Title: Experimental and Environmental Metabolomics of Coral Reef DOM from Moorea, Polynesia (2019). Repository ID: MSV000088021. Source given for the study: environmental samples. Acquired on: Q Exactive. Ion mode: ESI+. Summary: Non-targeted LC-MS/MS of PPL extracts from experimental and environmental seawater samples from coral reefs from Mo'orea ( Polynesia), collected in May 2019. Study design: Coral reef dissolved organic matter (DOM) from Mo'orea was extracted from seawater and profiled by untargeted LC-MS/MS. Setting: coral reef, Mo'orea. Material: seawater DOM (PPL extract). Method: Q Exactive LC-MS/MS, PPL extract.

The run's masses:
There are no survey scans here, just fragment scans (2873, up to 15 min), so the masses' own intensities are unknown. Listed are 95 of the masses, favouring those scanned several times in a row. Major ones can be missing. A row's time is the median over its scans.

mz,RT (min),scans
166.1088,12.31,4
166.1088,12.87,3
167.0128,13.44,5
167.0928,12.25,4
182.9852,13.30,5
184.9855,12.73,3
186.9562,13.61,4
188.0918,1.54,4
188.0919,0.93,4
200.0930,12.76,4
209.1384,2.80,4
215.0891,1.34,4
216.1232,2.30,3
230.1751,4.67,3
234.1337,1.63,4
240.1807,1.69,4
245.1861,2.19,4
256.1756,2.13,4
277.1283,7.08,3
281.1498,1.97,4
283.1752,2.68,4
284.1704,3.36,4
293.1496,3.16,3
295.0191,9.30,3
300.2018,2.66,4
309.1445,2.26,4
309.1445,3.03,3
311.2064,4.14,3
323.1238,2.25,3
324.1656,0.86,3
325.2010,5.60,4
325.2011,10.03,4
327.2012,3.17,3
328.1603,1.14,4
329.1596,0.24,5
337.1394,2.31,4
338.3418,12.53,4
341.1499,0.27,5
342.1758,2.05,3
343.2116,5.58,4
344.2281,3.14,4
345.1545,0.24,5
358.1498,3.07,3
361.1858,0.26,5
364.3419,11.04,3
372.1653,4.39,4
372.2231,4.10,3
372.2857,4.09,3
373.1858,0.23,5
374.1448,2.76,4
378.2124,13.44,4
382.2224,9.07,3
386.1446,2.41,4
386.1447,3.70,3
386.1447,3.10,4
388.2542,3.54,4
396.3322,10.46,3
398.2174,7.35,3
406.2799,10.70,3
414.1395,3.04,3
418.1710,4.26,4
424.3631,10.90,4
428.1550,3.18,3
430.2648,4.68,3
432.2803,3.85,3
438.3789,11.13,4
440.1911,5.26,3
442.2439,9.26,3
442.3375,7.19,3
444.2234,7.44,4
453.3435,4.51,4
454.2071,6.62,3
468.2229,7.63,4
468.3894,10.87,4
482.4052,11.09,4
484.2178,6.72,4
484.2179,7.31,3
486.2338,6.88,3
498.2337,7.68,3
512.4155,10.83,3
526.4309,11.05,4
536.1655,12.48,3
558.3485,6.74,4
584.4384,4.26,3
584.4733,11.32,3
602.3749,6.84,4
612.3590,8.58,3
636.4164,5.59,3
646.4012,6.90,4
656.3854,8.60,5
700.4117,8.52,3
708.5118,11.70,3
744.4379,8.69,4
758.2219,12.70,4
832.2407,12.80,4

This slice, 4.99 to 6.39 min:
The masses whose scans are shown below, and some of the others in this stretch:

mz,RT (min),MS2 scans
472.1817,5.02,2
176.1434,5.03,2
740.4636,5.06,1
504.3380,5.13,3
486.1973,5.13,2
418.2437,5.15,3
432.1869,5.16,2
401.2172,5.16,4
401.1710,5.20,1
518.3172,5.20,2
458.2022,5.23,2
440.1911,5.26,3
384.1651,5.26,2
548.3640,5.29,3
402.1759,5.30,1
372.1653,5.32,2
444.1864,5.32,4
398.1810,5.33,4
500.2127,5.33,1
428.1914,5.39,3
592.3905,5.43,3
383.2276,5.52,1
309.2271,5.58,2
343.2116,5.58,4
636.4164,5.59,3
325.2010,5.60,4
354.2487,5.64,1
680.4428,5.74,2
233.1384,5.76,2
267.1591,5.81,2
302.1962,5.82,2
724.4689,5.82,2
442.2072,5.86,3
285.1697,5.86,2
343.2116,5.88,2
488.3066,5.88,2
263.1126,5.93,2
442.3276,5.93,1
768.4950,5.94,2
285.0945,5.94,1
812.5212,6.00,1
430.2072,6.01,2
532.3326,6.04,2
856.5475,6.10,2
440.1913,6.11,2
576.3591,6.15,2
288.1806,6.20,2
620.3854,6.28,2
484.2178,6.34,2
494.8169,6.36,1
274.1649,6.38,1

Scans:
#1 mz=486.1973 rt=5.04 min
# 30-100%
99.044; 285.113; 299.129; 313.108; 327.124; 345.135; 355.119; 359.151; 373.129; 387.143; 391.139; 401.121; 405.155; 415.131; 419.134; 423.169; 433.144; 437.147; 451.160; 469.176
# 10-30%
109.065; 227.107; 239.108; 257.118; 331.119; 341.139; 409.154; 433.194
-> Composition C22H32NO11+; not identified further. A better scan would help confirm this. Confidence 0.98.
Peaks:
  451.160: C22H27O10+ (H2O + NH3 lost)
  433.194: C19H31NO10+•
  419.134: C21H23O9+
  405.155: C21H25O8+
  391.139: C20H23O8+
  387.143: C21H23O7+
  373.129: C20H21O7+
  355.119: C20H19O6+
  341.139: C20H21O5+
  257.118: C16H17O3+
  227.107: C15H15O2+
  109.065: C7H9O+
  99.044: C5H7O2+

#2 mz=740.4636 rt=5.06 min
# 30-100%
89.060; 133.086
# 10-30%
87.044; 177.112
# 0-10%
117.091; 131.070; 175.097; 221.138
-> [M+NH4]+ of C32H66O17, probably HO-PEG16-OH, OCCOCCOCCOCCOCCOCCOCCOCCOCCOCCOCCOCCOCCOCCOCCOCCO. Confidence 0.84.
Peaks:
  177.112: C8H17O4+ from *CCOCCOCCOCCO
  133.086: C6H13O3+ from *CCOCCOCCO
  131.070: C6H11O3+
  89.060: C4H9O2+ from *CCOCCO
  87.044: C4H7O2+
Candidates for C32H66O17 [M+NH4]+, with the chance of each:
  HO-PEG16-OH, OCCOCCOCCOCCOCCOCCOCCOCCOCCOCCOCCOCCOCCOCCOCCOCCO (0.84)
  something else (0.16)

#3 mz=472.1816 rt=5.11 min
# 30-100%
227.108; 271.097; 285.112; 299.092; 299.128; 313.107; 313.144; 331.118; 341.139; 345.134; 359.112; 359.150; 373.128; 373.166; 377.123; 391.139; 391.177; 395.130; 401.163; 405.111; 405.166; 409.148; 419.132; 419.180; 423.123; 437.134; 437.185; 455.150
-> Composition C21H30NO11+; not identified further.

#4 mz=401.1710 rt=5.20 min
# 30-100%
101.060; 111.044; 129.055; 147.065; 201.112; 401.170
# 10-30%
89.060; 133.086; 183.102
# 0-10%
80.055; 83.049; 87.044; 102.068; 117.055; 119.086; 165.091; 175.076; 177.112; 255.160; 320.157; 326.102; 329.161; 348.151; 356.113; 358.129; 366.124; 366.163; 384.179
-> Ion formula probably C21H25N2O6+. Confidence 0.66.
Peaks:
  401.170: C21H25N2O6+ precursor
  358.129: C19H20NO6+ (C2H5N lost)
  356.113: C19H18NO6+ (C2H7N lost)
  326.102: C18H16NO5+ (C3H9NO lost)
  201.112: C10H17O4+
  183.102: C10H15O3+
  147.065: C6H11O4+
  129.055: C6H9O3+
  117.055: C5H9O3+
  111.044: C6H7O2+
  101.060: C5H9O2+
  83.049: C5H7O+

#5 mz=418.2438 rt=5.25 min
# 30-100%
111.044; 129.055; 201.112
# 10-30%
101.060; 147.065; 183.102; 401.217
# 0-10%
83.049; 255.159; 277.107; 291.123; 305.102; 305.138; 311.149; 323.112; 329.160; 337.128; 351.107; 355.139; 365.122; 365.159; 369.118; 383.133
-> Composition C20H36NO8+; not identified further. Confidence 1.00.
Peaks:
  401.217: C20H33O8+ (NH3 lost)
  329.160: C16H25O7+ (C4H11NO lost)
  255.159: C14H23O4+
  201.112: C10H17O4+
  183.102: C10H15O3+
  147.065: C6H11O4+
  129.055: C6H9O3+
  111.044: C6H7O2+
  101.060: C5H9O2+
  83.049: C5H7O+

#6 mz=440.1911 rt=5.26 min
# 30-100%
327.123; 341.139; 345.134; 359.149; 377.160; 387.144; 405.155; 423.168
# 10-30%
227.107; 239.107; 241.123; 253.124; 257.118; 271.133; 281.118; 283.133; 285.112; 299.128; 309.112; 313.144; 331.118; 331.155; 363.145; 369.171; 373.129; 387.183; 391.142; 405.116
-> Ion C21H30NO9+, likely [M+NH4]+ of C21H26O9; structure open. Confidence 0.95.
Peaks:
  405.155: C21H25O8+ (H2O + NH3 lost)
  387.144: C21H23O7+ (2 H2O + NH3 lost)
  377.160: C20H25O7+ (CH5NO2 lost)
  373.129: C20H21O7+
  359.149: C20H23O6+
  345.134: C19H21O6+
  341.139: C20H21O5+
  331.155: C19H23O5+
  331.118: C18H19O6+
  327.123: C19H19O5+
  313.144: C19H21O4+
  309.112: C19H17O4+
  299.128: C18H19O4+
  283.133: C18H19O3+
  281.118: C18H17O3+
  271.133: C17H19O3+
  257.118: C16H17O3+
  241.123: C16H17O2+
  239.107: C16H15O2+
  227.107: C15H15O2+

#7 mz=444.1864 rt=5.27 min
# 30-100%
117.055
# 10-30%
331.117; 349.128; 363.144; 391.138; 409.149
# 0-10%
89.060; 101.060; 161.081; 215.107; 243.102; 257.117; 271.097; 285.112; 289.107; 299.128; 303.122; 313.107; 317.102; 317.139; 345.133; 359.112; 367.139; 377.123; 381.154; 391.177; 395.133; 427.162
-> Ion C20H30NO10+, likely [M+NH4]+ of C20H26O10; structure open. Confidence 0.99.
Peaks:
  409.149: C20H25O9+ (H2O + NH3 lost)
  395.133: C19H23O9+
  391.138: C20H23O8+ (2 H2O + NH3 lost)
  381.154: C19H25O8+ (CH5NO2 lost)
  377.123: C19H21O8+
  367.139: C18H23O8+ (C2H7NO2 lost)
  363.144: C19H23O7+
  359.112: C19H19O7+
  349.128: C18H21O7+
  345.133: C19H21O6+
  331.117: C18H19O6+
  317.139: C18H21O5+
  317.102: C17H17O6+
  313.107: C18H17O5+
  303.122: C17H19O5+
  299.128: C18H19O4+
  285.112: C17H17O4+
  243.102: C15H15O3+
  215.107: C14H15O2+
  161.081: C7H13O4+
  117.055: C5H9O3+
  101.060: C5H9O2+
  89.060: C4H9O2+

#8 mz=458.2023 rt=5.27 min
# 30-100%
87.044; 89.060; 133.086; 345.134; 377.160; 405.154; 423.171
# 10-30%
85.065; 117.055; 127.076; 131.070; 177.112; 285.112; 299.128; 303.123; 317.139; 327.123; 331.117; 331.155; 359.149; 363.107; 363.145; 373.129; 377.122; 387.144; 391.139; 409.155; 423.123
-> Ion C21H32NO10+, likely [M+NH4]+ of C21H28O10; structure open. Confidence 0.96.
Peaks:
  405.154: C21H25O8+ (2 H2O + NH3 lost)
  391.139: C20H23O8+
  387.144: C21H23O7+
  377.160: C20H25O7+
  373.129: C20H21O7+
  363.145: C19H23O7+
  363.107: C18H19O8+
  359.149: C20H23O6+
  345.134: C19H21O6+
  331.155: C19H23O5+
  331.117: C18H19O6+
  327.123: C19H19O5+
  317.139: C18H21O5+
  299.128: C18H19O4+
  177.112: C8H17O4+
  133.086: C6H13O3+
  131.070: C6H11O3+
  127.076: C7H11O2+
  117.055: C5H9O3+
  89.060: C4H9O2+
  87.044: C4H7O2+
  85.065: C5H9O+

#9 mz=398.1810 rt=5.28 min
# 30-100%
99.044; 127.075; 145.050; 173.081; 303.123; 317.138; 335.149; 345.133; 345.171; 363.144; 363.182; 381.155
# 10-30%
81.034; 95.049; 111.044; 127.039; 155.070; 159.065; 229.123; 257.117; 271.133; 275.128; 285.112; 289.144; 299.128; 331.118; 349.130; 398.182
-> Ion C19H28NO8+, likely [M+NH4]+ of C19H24O8; structure open. Confidence 0.92.
Peaks:
  398.182: C19H28NO8+ precursor
  381.155: C19H25O8+ (NH3 lost)
  363.144: C19H23O7+ (H2O + NH3 lost)
  345.133: C19H21O6+ (2 H2O + NH3 lost)
  335.149: C18H23O6+ (CH5NO2 lost)
  331.118: C18H19O6+
  317.138: C18H21O5+
  303.123: C17H19O5+
  299.128: C18H19O4+
  289.144: C17H21O4+
  285.112: C17H17O4+
  275.128: C16H19O4+
  271.133: C17H19O3+
  257.117: C16H17O3+
  229.123: C15H17O2+
  173.081: C8H13O4+
  159.065: C7H11O4+
  155.070: C8H11O3+
  145.050: C6H9O4+
  127.075: C7H11O2+
  127.039: C6H7O3+
  111.044: C6H7O2+
  99.044: C5H7O2+
  95.049: C6H7O+
  81.034: C5H5O+

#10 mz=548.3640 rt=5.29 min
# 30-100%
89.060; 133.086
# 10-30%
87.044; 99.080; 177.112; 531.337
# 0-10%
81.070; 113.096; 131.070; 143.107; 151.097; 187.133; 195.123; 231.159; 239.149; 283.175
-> Level 3: related to the [M+NH4]+ ion of undecaethylene glycol, OCCOCCOCCOCCOCCOCCOCCOCCOCCOCCOCCO, with +C2H4 (+28.0313 Da). So [M+NH4]+ of C24H50O12. Treat the relationship as a lead only.
Peaks:
  531.337: C24H51O12+ (NH3 lost)
  177.112: C8H17O4+
  133.086: C6H13O3+
  131.070: C6H11O3+
  89.060: C4H9O2+
  87.044: C4H7O2+

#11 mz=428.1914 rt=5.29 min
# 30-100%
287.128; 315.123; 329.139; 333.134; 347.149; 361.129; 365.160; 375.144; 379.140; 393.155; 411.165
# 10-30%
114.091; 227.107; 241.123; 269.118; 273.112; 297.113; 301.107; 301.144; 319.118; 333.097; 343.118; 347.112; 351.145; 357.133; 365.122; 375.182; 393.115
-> Composition C20H30NO9+; not identified further. Confidence 1.00.
Peaks:
  411.165: C20H27O9+ (NH3 lost)
  393.155: C20H25O8+ (H2O + NH3 lost)
  379.140: C19H23O8+
  375.144: C20H23O7+ (2 H2O + NH3 lost)
  365.160: C19H25O7+ (CH5NO2 lost)
  365.122: C18H21O8+
  361.129: C19H21O7+
  357.133: C20H21O6+
  351.145: C18H23O7+ (C2H7NO2 lost)
  347.149: C19H23O6+
  347.112: C18H19O7+
  343.118: C19H19O6+
  333.134: C18H21O6+
  333.097: C17H17O7+
  329.139: C19H21O5+
  319.118: C17H19O6+
  315.123: C18H19O5+
  301.144: C18H21O4+
  301.107: C17H17O5+
  297.113: C18H17O4+
  287.128: C17H19O4+
  269.118: C17H17O3+
  227.107: C15H15O2+

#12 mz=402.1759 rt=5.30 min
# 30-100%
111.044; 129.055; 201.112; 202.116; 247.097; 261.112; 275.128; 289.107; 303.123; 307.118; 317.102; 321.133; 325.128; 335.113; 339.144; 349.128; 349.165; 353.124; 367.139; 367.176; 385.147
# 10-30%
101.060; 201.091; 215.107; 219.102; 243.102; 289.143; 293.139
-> Ion C18H28NO9+, likely [M+NH4]+ of C18H24O9; structure open. Confidence 0.97.
Peaks:
  367.139: C18H23O8+ (H2O + NH3 lost)
  353.124: C17H21O8+
  349.128: C18H21O7+ (2 H2O + NH3 lost)
  339.144: C17H23O7+ (CH5NO2 lost)
  335.113: C17H19O7+
  325.128: C16H21O7+ (C2H7NO2 lost)
  321.133: C17H21O6+
  317.102: C17H17O6+
  307.118: C16H19O6+
  303.123: C17H19O5+
  293.139: C16H21O5+
  289.143: C17H21O4+
  289.107: C16H17O5+
  275.128: C16H19O4+
  261.112: C15H17O4+
  243.102: C15H15O3+
  219.102: C13H15O3+
  215.107: C14H15O2+
  201.112: C10H17O4+
  201.091: C13H13O2+
  129.055: C6H9O3+
  111.044: C6H7O2+
  101.060: C5H9O2+

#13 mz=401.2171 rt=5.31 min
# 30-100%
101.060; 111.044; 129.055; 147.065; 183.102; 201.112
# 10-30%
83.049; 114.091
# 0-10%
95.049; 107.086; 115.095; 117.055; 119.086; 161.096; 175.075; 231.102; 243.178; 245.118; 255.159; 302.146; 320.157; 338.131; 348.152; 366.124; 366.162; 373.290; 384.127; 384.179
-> Composition C20H33O8+; not identified further. Confidence 1.00. Class: Carboxylic acids and derivatives.
Peaks:
  255.159: C14H23O4+
  201.112: C10H17O4+
  183.102: C10H15O3+
  147.065: C6H11O4+
  129.055: C6H9O3+
  117.055: C5H9O3+
  111.044: C6H7O2+
  101.060: C5H9O2+
  83.049: C5H7O+

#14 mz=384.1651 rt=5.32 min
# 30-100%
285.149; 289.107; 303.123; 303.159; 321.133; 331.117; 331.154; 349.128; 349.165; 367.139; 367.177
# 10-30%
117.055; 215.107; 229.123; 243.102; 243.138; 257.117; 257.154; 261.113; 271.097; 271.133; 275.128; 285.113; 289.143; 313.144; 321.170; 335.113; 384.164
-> Ion C18H26NO8+, likely [M+NH4]+ of C18H22O8; structure open. Confidence 0.98.
Peaks:
  384.164: C18H26NO8+ precursor
  367.139: C18H23O8+ (NH3 lost)
  349.128: C18H21O7+ (H2O + NH3 lost)
  335.113: C17H19O7+
  331.117: C18H19O6+ (2 H2O + NH3 lost)
  321.133: C17H21O6+ (CH5NO2 lost)
  303.123: C17H19O5+
  289.143: C17H21O4+ (CH5NO4 lost)
  289.107: C16H17O5+
  285.113: C17H17O4+
  275.128: C16H19O4+
  271.133: C17H19O3+
  271.097: C16H15O4+
  261.113: C15H17O4+
  257.154: C17H21O2+
  257.117: C16H17O3+
  243.138: C16H19O2+
  243.102: C15H15O3+
  229.123: C15H17O2+
  215.107: C14H15O2+
  117.055: C5H9O3+

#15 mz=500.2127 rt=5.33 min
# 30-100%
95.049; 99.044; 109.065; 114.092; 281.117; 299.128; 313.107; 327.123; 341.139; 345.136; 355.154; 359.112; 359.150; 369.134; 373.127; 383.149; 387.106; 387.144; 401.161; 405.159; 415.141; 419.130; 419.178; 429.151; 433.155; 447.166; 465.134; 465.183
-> Composition C23H34NO11+; not identified further. Confidence 0.99.
Peaks:
  447.166: C23H27O9+ (2 H2O + NH3 lost)
  419.178: C18H29NO10+•
  401.161: C22H25O7+
  387.144: C21H23O7+
  383.149: C22H23O6+
  369.134: C21H21O6+
  359.150: C20H23O6+
  355.154: C21H23O5+
  341.139: C20H21O5+
  109.065: C7H9O+
  99.044: C5H7O2+
  95.049: C6H7O+

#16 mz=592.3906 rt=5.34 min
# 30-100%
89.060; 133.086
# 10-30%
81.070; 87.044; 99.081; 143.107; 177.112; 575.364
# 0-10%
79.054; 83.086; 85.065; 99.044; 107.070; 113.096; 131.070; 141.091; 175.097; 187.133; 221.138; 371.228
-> Ion C26H58NO13+, likely [M+NH4]+ of C26H54O13; structure open. Confidence 0.99. Class: Organooxygen compounds.
Peaks:
  575.364: C26H55O13+ (NH3 lost)
  187.133: C10H19O3+
  177.112: C8H17O4+
  143.107: C8H15O2+
  133.086: C6H13O3+
  131.070: C6H11O3+
  99.081: C6H11O+
  89.060: C4H9O2+
  87.044: C4H7O2+
  81.070: C6H9+

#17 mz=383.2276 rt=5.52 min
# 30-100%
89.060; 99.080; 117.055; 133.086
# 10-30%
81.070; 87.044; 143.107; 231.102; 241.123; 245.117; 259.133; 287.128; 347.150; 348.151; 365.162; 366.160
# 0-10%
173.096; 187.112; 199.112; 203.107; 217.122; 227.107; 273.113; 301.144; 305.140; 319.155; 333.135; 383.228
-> Low-mass fragments fit 143.107 C8H15O2+, 133.086 C6H13O3+, 117.055 C5H9O3+, 99.080 C6H11O+, 89.060 C4H9O2+, 87.044 C4H7O2+, 81.070 C6H9+. Ranked ion formulas (unconfirmed): C17H35O9+ 0.40.

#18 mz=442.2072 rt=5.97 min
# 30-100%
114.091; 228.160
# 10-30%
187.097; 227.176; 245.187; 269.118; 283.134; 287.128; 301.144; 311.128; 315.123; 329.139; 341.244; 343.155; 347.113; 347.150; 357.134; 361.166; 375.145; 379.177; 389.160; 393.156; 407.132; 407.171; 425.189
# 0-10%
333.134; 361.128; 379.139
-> Composition C21H32NO9+; not identified further. Confidence 0.98.
Peaks:
  407.171: C21H27O8+ (H2O + NH3 lost)
  389.160: C21H25O7+ (2 H2O + NH3 lost)
  379.139: C19H23O8+
  375.145: C20H23O7+
  361.166: C20H25O6+
  361.128: C19H21O7+
  357.134: C20H21O6+
  347.150: C19H23O6+
  347.113: C18H19O7+
  343.155: C20H23O5+
  333.134: C18H21O6+
  329.139: C19H21O5+
  315.123: C18H19O5+
  311.128: C19H19O4+
  301.144: C18H21O4+
  283.134: C18H19O3+
  228.160: C12H22NO3+
  187.097: C9H15O4+

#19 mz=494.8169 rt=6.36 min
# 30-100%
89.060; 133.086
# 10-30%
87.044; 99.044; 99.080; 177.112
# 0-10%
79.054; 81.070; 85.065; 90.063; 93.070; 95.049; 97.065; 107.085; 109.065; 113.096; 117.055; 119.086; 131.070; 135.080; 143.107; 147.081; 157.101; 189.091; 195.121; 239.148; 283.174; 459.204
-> Low-mass fragments fit 133.086 C6H13O3+, 99.080 C6H11O+, 99.044 C5H7O2+, 89.060 C4H9O2+, 87.044 C4H7O2+, 81.070 C6H9+.

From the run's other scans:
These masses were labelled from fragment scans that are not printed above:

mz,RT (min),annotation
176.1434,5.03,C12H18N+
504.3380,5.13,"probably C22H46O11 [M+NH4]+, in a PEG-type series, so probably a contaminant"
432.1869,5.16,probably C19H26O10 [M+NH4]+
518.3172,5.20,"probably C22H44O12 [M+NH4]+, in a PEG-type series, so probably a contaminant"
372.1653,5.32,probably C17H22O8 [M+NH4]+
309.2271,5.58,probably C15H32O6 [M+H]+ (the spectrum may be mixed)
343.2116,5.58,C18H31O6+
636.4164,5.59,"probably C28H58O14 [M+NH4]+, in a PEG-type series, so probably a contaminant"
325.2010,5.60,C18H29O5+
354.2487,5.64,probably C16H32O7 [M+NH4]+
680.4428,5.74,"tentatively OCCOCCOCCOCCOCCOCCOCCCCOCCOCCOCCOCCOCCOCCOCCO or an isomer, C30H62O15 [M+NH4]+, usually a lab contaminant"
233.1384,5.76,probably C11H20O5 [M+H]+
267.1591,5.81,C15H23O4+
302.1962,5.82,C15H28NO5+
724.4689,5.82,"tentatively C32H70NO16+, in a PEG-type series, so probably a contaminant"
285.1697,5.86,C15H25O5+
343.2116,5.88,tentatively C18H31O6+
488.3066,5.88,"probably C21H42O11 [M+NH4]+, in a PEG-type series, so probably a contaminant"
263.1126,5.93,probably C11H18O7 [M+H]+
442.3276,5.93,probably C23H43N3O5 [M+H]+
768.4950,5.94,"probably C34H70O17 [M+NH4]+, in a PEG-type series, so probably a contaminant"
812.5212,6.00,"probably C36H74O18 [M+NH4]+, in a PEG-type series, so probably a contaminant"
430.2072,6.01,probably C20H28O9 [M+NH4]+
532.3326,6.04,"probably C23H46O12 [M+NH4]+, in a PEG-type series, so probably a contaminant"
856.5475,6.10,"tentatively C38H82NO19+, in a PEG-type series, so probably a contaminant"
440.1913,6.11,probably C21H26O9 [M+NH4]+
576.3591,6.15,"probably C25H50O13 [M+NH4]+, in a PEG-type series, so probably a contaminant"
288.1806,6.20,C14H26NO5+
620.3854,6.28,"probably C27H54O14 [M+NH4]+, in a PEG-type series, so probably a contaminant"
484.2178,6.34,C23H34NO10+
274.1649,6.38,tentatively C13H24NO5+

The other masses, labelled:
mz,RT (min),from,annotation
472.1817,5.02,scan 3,probably C21H30NO11+
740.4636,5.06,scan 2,"likely HO-PEG16-OH, C32H66O17 [M+NH4]+, usually a lab contaminant"
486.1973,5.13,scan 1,probably C22H32NO11+
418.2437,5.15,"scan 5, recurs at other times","C20H36NO8+ (perhaps background, or a peak's tail)"
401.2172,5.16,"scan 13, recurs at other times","C20H33O8+ (perhaps background, or a peak's tail)"
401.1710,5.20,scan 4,tentatively C21H25N2O6+
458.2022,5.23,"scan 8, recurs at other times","probably C21H28O10 [M+NH4]+ (perhaps background, or a peak's tail)"
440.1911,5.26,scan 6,probably C21H26O9 [M+NH4]+
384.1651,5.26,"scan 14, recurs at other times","probably C18H22O8 [M+NH4]+ (perhaps background, or a peak's tail)"
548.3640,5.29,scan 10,"probably C24H50O12 [M+NH4]+, in a PEG-type series, so probably a contaminant"
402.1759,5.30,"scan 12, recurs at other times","probably C18H24O9 [M+NH4]+ (perhaps background, or a peak's tail)"
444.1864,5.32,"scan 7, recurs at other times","probably C20H26O10 [M+NH4]+ (perhaps background, or a peak's tail)"
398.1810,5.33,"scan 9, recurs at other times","probably C19H24O8 [M+NH4]+ (perhaps background, or a peak's tail)"
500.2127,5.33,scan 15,C23H34NO11+
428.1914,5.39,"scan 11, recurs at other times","C20H30NO9+ (perhaps background, or a peak's tail)"
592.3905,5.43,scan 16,"probably C26H54O13 [M+NH4]+, in a PEG-type series, so probably a contaminant"
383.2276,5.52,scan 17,unassigned
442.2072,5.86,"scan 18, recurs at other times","C21H32NO9+ (perhaps background, or a peak's tail)"
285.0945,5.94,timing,probably [M+Na]+ of the molecule that gives 263.1126 (C11H18O7)
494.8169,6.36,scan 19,unassigned

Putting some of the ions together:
- At 5.93 min, 2 masses probably come from one molecule, C11H18O7: 263.1126 [M+H]+ and 285.0945 [M+Na]+.